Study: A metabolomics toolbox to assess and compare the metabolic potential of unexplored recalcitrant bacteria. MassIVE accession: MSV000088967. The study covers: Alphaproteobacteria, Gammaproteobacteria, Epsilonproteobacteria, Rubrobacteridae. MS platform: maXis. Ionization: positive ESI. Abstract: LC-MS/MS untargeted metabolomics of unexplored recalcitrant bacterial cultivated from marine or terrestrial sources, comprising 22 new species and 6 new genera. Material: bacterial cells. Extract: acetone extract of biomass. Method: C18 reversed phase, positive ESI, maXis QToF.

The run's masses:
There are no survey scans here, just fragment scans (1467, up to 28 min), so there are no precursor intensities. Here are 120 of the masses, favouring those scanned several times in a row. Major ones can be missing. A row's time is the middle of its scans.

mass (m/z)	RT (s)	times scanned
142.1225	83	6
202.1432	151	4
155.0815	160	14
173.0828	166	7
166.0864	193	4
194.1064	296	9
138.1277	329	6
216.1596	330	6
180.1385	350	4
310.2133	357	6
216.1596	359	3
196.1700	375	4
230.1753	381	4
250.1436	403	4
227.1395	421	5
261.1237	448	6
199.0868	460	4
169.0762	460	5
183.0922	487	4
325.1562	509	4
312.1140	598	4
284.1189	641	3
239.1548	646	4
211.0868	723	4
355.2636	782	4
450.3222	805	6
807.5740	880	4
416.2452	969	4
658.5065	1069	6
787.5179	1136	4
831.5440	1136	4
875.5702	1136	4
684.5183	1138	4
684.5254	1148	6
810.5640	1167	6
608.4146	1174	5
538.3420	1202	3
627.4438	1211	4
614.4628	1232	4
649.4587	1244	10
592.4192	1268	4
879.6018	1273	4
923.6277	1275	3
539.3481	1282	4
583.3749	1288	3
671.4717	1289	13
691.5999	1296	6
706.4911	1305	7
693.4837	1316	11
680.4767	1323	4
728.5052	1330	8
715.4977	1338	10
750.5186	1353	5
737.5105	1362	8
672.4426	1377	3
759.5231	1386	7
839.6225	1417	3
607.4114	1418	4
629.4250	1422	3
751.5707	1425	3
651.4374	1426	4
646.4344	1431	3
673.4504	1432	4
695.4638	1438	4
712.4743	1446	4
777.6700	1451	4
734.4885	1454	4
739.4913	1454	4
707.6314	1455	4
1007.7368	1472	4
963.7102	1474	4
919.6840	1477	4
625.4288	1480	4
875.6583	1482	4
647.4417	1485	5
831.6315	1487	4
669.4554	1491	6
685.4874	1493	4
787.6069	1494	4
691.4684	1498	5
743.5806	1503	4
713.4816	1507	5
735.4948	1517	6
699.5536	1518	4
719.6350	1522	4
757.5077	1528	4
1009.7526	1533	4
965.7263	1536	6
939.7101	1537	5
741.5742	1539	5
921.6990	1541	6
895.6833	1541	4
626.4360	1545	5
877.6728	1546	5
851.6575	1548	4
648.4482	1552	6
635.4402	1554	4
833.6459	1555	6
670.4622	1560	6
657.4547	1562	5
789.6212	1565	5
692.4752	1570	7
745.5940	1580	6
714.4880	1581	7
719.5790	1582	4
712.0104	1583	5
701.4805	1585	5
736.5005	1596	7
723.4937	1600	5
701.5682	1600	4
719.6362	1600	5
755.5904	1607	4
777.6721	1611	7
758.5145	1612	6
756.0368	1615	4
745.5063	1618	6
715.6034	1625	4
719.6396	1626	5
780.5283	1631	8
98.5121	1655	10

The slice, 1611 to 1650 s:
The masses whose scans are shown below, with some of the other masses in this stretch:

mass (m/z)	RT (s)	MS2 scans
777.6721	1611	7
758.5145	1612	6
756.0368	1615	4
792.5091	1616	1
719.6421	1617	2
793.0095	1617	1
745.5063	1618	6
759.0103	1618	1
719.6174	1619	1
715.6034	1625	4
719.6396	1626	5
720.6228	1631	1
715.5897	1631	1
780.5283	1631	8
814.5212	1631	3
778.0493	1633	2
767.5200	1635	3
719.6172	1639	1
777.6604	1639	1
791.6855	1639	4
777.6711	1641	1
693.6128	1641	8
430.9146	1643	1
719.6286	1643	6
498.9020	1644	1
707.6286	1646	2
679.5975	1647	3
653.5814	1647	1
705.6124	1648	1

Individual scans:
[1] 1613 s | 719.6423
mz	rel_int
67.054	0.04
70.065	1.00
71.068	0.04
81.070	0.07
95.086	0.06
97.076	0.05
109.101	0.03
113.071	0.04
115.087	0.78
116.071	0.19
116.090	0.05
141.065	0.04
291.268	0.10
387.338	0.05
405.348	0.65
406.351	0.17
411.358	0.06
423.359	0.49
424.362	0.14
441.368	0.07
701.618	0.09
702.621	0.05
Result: Low-mass fragments fit 116.071 C5H10NO2+, 115.087 C5H11N2O+, 95.086 C7H11+, 81.070 C6H9+, 70.065 C4H8N+. Possible markers: 70.065 (proline immonium).

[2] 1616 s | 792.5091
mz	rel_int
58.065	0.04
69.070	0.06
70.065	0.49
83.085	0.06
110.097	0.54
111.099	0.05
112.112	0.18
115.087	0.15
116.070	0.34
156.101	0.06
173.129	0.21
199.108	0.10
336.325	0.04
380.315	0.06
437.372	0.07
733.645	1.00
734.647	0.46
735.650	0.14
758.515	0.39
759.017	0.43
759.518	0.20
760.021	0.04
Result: Low-mass fragments fit 116.070 C5H10NO2+, 115.087 C5H11N2O+, 112.112 C7H14N+, 110.097 C7H12N+, 83.085 C6H11+, 70.065 C4H8N+, 69.070 C5H9+. Possible markers: 70.065 (proline immonium).

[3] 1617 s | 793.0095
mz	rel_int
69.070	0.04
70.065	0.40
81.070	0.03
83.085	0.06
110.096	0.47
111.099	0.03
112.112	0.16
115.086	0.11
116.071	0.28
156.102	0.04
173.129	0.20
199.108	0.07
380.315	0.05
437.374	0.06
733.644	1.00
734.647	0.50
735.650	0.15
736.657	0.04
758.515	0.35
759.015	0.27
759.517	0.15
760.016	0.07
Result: Low-mass fragments fit 116.071 C5H10NO2+, 115.086 C5H11N2O+, 112.112 C7H14N+, 110.096 C7H12N+, 83.085 C6H11+, 70.065 C4H8N+. Possible markers: 70.065 (proline immonium).

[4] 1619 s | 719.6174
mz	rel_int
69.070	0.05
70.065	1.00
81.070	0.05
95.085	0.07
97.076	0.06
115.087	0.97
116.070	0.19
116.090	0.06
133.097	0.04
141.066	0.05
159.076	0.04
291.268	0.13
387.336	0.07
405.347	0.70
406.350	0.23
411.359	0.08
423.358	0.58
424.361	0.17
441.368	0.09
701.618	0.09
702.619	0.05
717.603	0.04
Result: Low-mass fragments fit 116.070 C5H10NO2+, 115.087 C5H11N2O+, 97.076 C5H9N2+, 95.085 C7H11+, 81.070 C6H9+, 70.065 C4H8N+, 69.070 C5H9+. Possible markers: 70.065 (proline immonium).

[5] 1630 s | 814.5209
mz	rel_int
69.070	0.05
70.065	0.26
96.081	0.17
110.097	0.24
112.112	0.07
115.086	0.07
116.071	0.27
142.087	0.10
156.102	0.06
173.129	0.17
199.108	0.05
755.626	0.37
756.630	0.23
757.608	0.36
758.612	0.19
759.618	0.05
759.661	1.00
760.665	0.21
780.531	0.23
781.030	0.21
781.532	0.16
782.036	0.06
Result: Losses from the precursor: H2S to 780.531. Low-mass fragments fit 142.087 C7H12NO2+, 116.071 C5H10NO2+, 115.086 C5H11N2O+, 112.112 C7H14N+, 110.097 C7H12N+, 96.081 C6H10N+, 70.065 C4H8N+, 69.070 C5H9+. Possible markers: 70.065 (proline immonium).

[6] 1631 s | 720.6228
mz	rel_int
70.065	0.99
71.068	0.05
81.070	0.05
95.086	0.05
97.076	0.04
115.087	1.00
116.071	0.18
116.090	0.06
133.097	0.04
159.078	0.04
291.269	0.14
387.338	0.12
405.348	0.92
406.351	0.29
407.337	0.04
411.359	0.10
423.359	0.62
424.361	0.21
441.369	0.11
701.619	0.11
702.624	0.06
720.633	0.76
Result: Low-mass fragments fit 116.071 C5H10NO2+, 115.087 C5H11N2O+, 81.070 C6H9+, 70.065 C4H8N+. Possible markers: 70.065 (proline immonium).

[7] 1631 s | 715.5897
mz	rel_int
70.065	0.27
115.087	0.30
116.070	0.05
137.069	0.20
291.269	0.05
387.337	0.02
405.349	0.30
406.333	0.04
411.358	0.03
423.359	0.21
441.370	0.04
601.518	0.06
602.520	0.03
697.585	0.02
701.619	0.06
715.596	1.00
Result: Low-mass fragments fit 116.070 C5H10NO2+, 115.087 C5H11N2O+, 70.065 C4H8N+. Possible markers: 70.065 (proline immonium).

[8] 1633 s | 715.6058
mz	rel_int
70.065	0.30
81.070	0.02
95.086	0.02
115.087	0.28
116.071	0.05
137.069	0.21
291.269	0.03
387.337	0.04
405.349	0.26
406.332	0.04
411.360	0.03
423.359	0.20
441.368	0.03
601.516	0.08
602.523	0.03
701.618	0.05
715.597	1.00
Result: Low-mass fragments fit 116.071 C5H10NO2+, 115.087 C5H11N2O+, 95.086 C7H11+, 81.070 C6H9+, 70.065 C4H8N+. Possible markers: 70.065 (proline immonium).

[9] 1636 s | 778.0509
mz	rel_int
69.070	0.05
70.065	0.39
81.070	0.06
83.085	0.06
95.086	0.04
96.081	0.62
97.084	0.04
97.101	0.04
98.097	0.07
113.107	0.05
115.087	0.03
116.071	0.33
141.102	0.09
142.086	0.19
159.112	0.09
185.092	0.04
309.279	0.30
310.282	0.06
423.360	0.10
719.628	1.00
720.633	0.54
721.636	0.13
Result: Low-mass fragments fit 116.071 C5H10NO2+, 98.097 C6H12N+, 96.081 C6H10N+, 83.085 C6H11+, 81.070 C6H9+, 70.065 C4H8N+, 69.070 C5H9+. Possible markers: 70.065 (proline immonium).

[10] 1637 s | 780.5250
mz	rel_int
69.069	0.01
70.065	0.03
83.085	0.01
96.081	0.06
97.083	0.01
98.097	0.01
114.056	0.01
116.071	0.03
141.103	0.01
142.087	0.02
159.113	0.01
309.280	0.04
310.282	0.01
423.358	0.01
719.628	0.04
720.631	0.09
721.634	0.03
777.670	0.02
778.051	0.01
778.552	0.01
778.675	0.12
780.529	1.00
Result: Low-mass fragments fit 116.071 C5H10NO2+, 98.097 C6H12N+, 96.081 C6H10N+, 83.085 C6H11+, 70.065 C4H8N+, 69.069 C5H9+. Possible markers: 70.065 (proline immonium).

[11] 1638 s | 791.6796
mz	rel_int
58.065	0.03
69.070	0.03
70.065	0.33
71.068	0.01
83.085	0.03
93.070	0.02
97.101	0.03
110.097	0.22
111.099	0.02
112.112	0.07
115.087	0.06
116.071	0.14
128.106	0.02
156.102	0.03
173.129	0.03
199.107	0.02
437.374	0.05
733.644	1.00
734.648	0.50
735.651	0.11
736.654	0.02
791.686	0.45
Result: Low-mass fragments fit 116.071 C5H10NO2+, 115.087 C5H11N2O+, 112.112 C7H14N+, 110.097 C7H12N+, 70.065 C4H8N+. Possible markers: 70.065 (proline immonium).

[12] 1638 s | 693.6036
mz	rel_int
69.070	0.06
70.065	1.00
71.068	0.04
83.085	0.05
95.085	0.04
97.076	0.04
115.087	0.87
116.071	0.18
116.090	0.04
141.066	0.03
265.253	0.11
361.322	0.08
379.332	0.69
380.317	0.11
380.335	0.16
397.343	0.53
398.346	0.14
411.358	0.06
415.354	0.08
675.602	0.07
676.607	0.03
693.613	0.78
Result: Low-mass fragments fit 116.071 C5H10NO2+, 115.087 C5H11N2O+, 83.085 C6H11+, 70.065 C4H8N+, 69.070 C5H9+. Possible markers: 70.065 (proline immonium).

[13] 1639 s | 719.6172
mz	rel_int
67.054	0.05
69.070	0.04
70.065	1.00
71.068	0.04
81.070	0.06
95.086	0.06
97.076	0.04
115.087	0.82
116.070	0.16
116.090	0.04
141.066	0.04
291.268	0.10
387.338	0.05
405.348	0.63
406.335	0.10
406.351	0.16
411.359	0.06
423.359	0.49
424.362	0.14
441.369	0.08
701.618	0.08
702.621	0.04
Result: Low-mass fragments fit 116.070 C5H10NO2+, 115.087 C5H11N2O+, 95.086 C7H11+, 81.070 C6H9+, 70.065 C4H8N+, 67.054 C5H7+. Possible markers: 70.065 (proline immonium).

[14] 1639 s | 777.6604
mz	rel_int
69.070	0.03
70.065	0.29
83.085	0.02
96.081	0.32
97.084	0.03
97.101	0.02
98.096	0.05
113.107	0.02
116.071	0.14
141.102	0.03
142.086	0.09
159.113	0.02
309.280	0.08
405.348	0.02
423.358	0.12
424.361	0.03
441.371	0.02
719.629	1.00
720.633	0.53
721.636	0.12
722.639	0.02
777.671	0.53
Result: Low-mass fragments fit 116.071 C5H10NO2+, 98.096 C6H12N+, 96.081 C6H10N+, 70.065 C4H8N+. Possible markers: 70.065 (proline immonium).

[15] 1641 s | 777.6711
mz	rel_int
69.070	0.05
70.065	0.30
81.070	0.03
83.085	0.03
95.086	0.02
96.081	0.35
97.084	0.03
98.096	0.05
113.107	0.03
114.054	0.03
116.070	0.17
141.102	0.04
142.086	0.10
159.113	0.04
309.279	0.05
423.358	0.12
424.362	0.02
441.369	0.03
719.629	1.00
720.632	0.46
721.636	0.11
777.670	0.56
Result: Low-mass fragments fit 116.070 C5H10NO2+, 98.096 C6H12N+, 96.081 C6H10N+, 70.065 C4H8N+. Possible markers: 70.065 (proline immonium).

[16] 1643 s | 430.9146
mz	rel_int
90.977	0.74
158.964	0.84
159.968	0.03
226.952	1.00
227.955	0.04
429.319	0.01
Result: Likely salt cluster ion.

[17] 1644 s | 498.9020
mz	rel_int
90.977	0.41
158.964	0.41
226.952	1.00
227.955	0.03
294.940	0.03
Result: Likely salt cluster ion.

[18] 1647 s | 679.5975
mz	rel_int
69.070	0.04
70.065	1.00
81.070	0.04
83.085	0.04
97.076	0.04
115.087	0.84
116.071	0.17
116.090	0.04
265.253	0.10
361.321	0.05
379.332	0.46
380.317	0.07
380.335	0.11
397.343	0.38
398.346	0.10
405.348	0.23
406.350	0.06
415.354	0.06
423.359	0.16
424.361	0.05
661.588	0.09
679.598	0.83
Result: Tentative formulas, best first: C41H79N2O5+, score 0.44. Low-mass fragments fit 116.071 C5H10NO2+, 115.087 C5H11N2O+, 70.065 C4H8N+. Possible markers: 70.065 (proline immonium).

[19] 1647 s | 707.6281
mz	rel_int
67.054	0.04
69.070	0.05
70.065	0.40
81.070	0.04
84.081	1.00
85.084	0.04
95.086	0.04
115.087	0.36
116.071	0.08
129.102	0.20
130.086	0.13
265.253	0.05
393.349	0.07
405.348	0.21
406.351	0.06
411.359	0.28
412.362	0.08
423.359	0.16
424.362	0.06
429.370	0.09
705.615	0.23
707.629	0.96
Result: Ion C43H83N2O5+, likely [M+H]+ of C43H82N2O5; structure open. Class: Carboxylic acids and derivatives.
Fragment ions:
- 67.054: C5H7+
- 69.070: C5H9+
- 70.065: C4H8N+
- 84.081: C5H10N+
- 115.087: C5H11N2O+
- 116.071: C5H10NO2+
- 129.102: C6H13N2O+
- 130.086: C6H12NO2+
- 265.253: C18H33O+
- 393.349: C24H45N2O2+
- 405.348: C25H45N2O2+
- 411.359: C24H47N2O3+
- 423.359: C25H47N2O3+
- 429.370: C24H49N2O4+
- 707.629: C43H83N2O5+ precursor
Structure candidates for C43H82N2O5 [M+H]+, most likely first:
- 0.26 CCCCCCCCCC=CCCCCCCCC(=O)OC(CCCCCCCCCC)CCCCCCCC(=O)NC(CCCN)C(=O)O
- 0.12 CCCCCCCCC=CC(CCCCCCCCC(=O)NC(CCCN)C(=O)O)OC(=O)CCCCCCCCCCCCCCCCC
- 0.05 CCCCCCCCCCC=CCCCCCC(CCCCCCCC(=O)NC(CCCN)C(=O)O)OC(=O)CCCCCCCCCCC
- 0.04 CCCCCCCCC=CCCCCCCCC(=O)OC(CCCCCCCCCCC)CCCCCCCC(=O)NC(CCCN)C(=O)O
- 0.04 CCCCCCCCC=CCCCC(CCCCCCCC(=O)NC(CCCN)C(=O)O)OC(=O)CCCCCCCCCCCCCCC
- 0.49 none of these

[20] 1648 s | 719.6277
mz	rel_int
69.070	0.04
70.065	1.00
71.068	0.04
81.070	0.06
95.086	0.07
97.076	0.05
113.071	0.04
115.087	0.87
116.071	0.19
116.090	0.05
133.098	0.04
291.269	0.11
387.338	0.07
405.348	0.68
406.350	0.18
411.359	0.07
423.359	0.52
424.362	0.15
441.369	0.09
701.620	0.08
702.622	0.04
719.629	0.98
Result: Ion C44H83N2O5+, likely [M+H]+ of C44H82N2O5; structure open. Class: Carboxylic acids and derivatives. A better scan would help confirm this.
Fragment ions:
- 69.070: C5H9+
- 70.065: C4H8N+
- 81.070: C6H9+
- 95.086: C7H11+
- 97.076: C5H9N2+
- 115.087: C5H11N2O+
- 116.071: C5H10NO2+
- 133.098: C5H13N2O2+
- 291.269: C20H35O+
- 387.338: C25H43N2O+
- 405.348: C25H45N2O2+
- 411.359: C24H47N2O3+
- 423.359: C25H47N2O3+
- 441.369: C25H49N2O4+
- 701.620: C44H81N2O4+ (loss of H2O)
- 719.629: C44H83N2O5+ precursor
Structure candidates for C44H82N2O5 [M+H]+, most likely first:
- 0.11 CCCCCCCCC=CC(CCCCCCCCC(=O)NC(CCCN)C(=O)O)OC(=O)CCCCCCCC=CCCCCCCCCC
- 0.05 CCCCCCCCC=CCCCCCCCC(CC(=O)NC(CCCN)C(=O)O)OC(=O)CCCCCCCC=CCCCCCCCCC (in silico)
- 0.84 none of these

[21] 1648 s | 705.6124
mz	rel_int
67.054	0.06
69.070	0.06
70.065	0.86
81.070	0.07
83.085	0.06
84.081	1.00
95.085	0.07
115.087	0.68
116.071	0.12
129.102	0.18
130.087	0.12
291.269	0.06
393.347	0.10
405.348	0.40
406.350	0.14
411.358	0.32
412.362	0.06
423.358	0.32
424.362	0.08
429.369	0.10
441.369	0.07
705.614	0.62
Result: Ion C43H81N2O5+, likely [M+H]+ of C43H80N2O5; structure open. Class: Carboxylic acids and derivatives.
Fragment ions:
- 67.054: C5H7+
- 69.070: C5H9+
- 70.065: C4H8N+
- 81.070: C6H9+
- 83.085: C6H11+
- 84.081: C5H10N+
- 95.085: C7H11+
- 115.087: C5H11N2O+
- 116.071: C5H10NO2+
- 129.102: C6H13N2O+
- 130.087: C6H12NO2+
- 291.269: C20H35O+
- 393.347: C24H45N2O2+
- 405.348: C25H45N2O2+
- 411.358: C24H47N2O3+
- 423.358: C25H47N2O3+
- 429.369: C24H49N2O4+
- 441.369: C25H49N2O4+
- 705.614: C43H81N2O5+ precursor
Structure candidates for C43H80N2O5 [M+H]+, most likely first:
- 0.16 CCCCCCCCC=CCCCCCCCC(=O)OC(CCCCCCCC=CCCCCCCCC)CC(=O)NC(CCCN)C(=O)O (in silico)
- 0.84 none of these

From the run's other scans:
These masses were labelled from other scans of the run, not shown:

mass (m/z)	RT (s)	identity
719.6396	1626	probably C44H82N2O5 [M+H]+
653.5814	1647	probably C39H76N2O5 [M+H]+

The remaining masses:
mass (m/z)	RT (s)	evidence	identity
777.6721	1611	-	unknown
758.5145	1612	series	probably a PEG-type polymer or detergent, in a series 44.026 Da apart in neutral mass
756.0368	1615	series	probably a PEG-type polymer or detergent, in a series 44.026 Da apart in neutral mass
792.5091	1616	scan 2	unknown
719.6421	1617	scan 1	unknown
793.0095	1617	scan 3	unknown
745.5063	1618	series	probably a PEG-type polymer or detergent, in a series 44.026 Da apart in neutral mass
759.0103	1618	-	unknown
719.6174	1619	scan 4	unknown
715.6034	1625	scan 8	unknown
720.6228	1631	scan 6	unknown
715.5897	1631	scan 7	unknown
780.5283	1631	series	probably a PEG-type polymer or detergent, in a series 44.026 Da apart in neutral mass
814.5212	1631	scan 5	unknown
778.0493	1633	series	probably a PEG-type polymer or detergent, in a series 44.026 Da apart in neutral mass
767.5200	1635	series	probably a PEG-type polymer or detergent, in a series 44.026 Da apart in neutral mass
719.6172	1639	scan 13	unknown
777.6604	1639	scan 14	unknown
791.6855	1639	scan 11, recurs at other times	unknown (perhaps background, or a peak's tail)
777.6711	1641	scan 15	unknown
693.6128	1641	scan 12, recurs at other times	unknown (perhaps background, or a peak's tail)
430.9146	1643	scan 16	probably a salt cluster ion
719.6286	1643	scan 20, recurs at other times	probably C44H82N2O5 [M+H]+ (perhaps background, or a peak's tail)
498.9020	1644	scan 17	probably a salt cluster ion
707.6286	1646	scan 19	probably C43H82N2O5 [M+H]+
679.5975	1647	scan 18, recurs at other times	unknown (perhaps background, or a peak's tail)
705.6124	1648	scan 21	probably C43H80N2O5 [M+H]+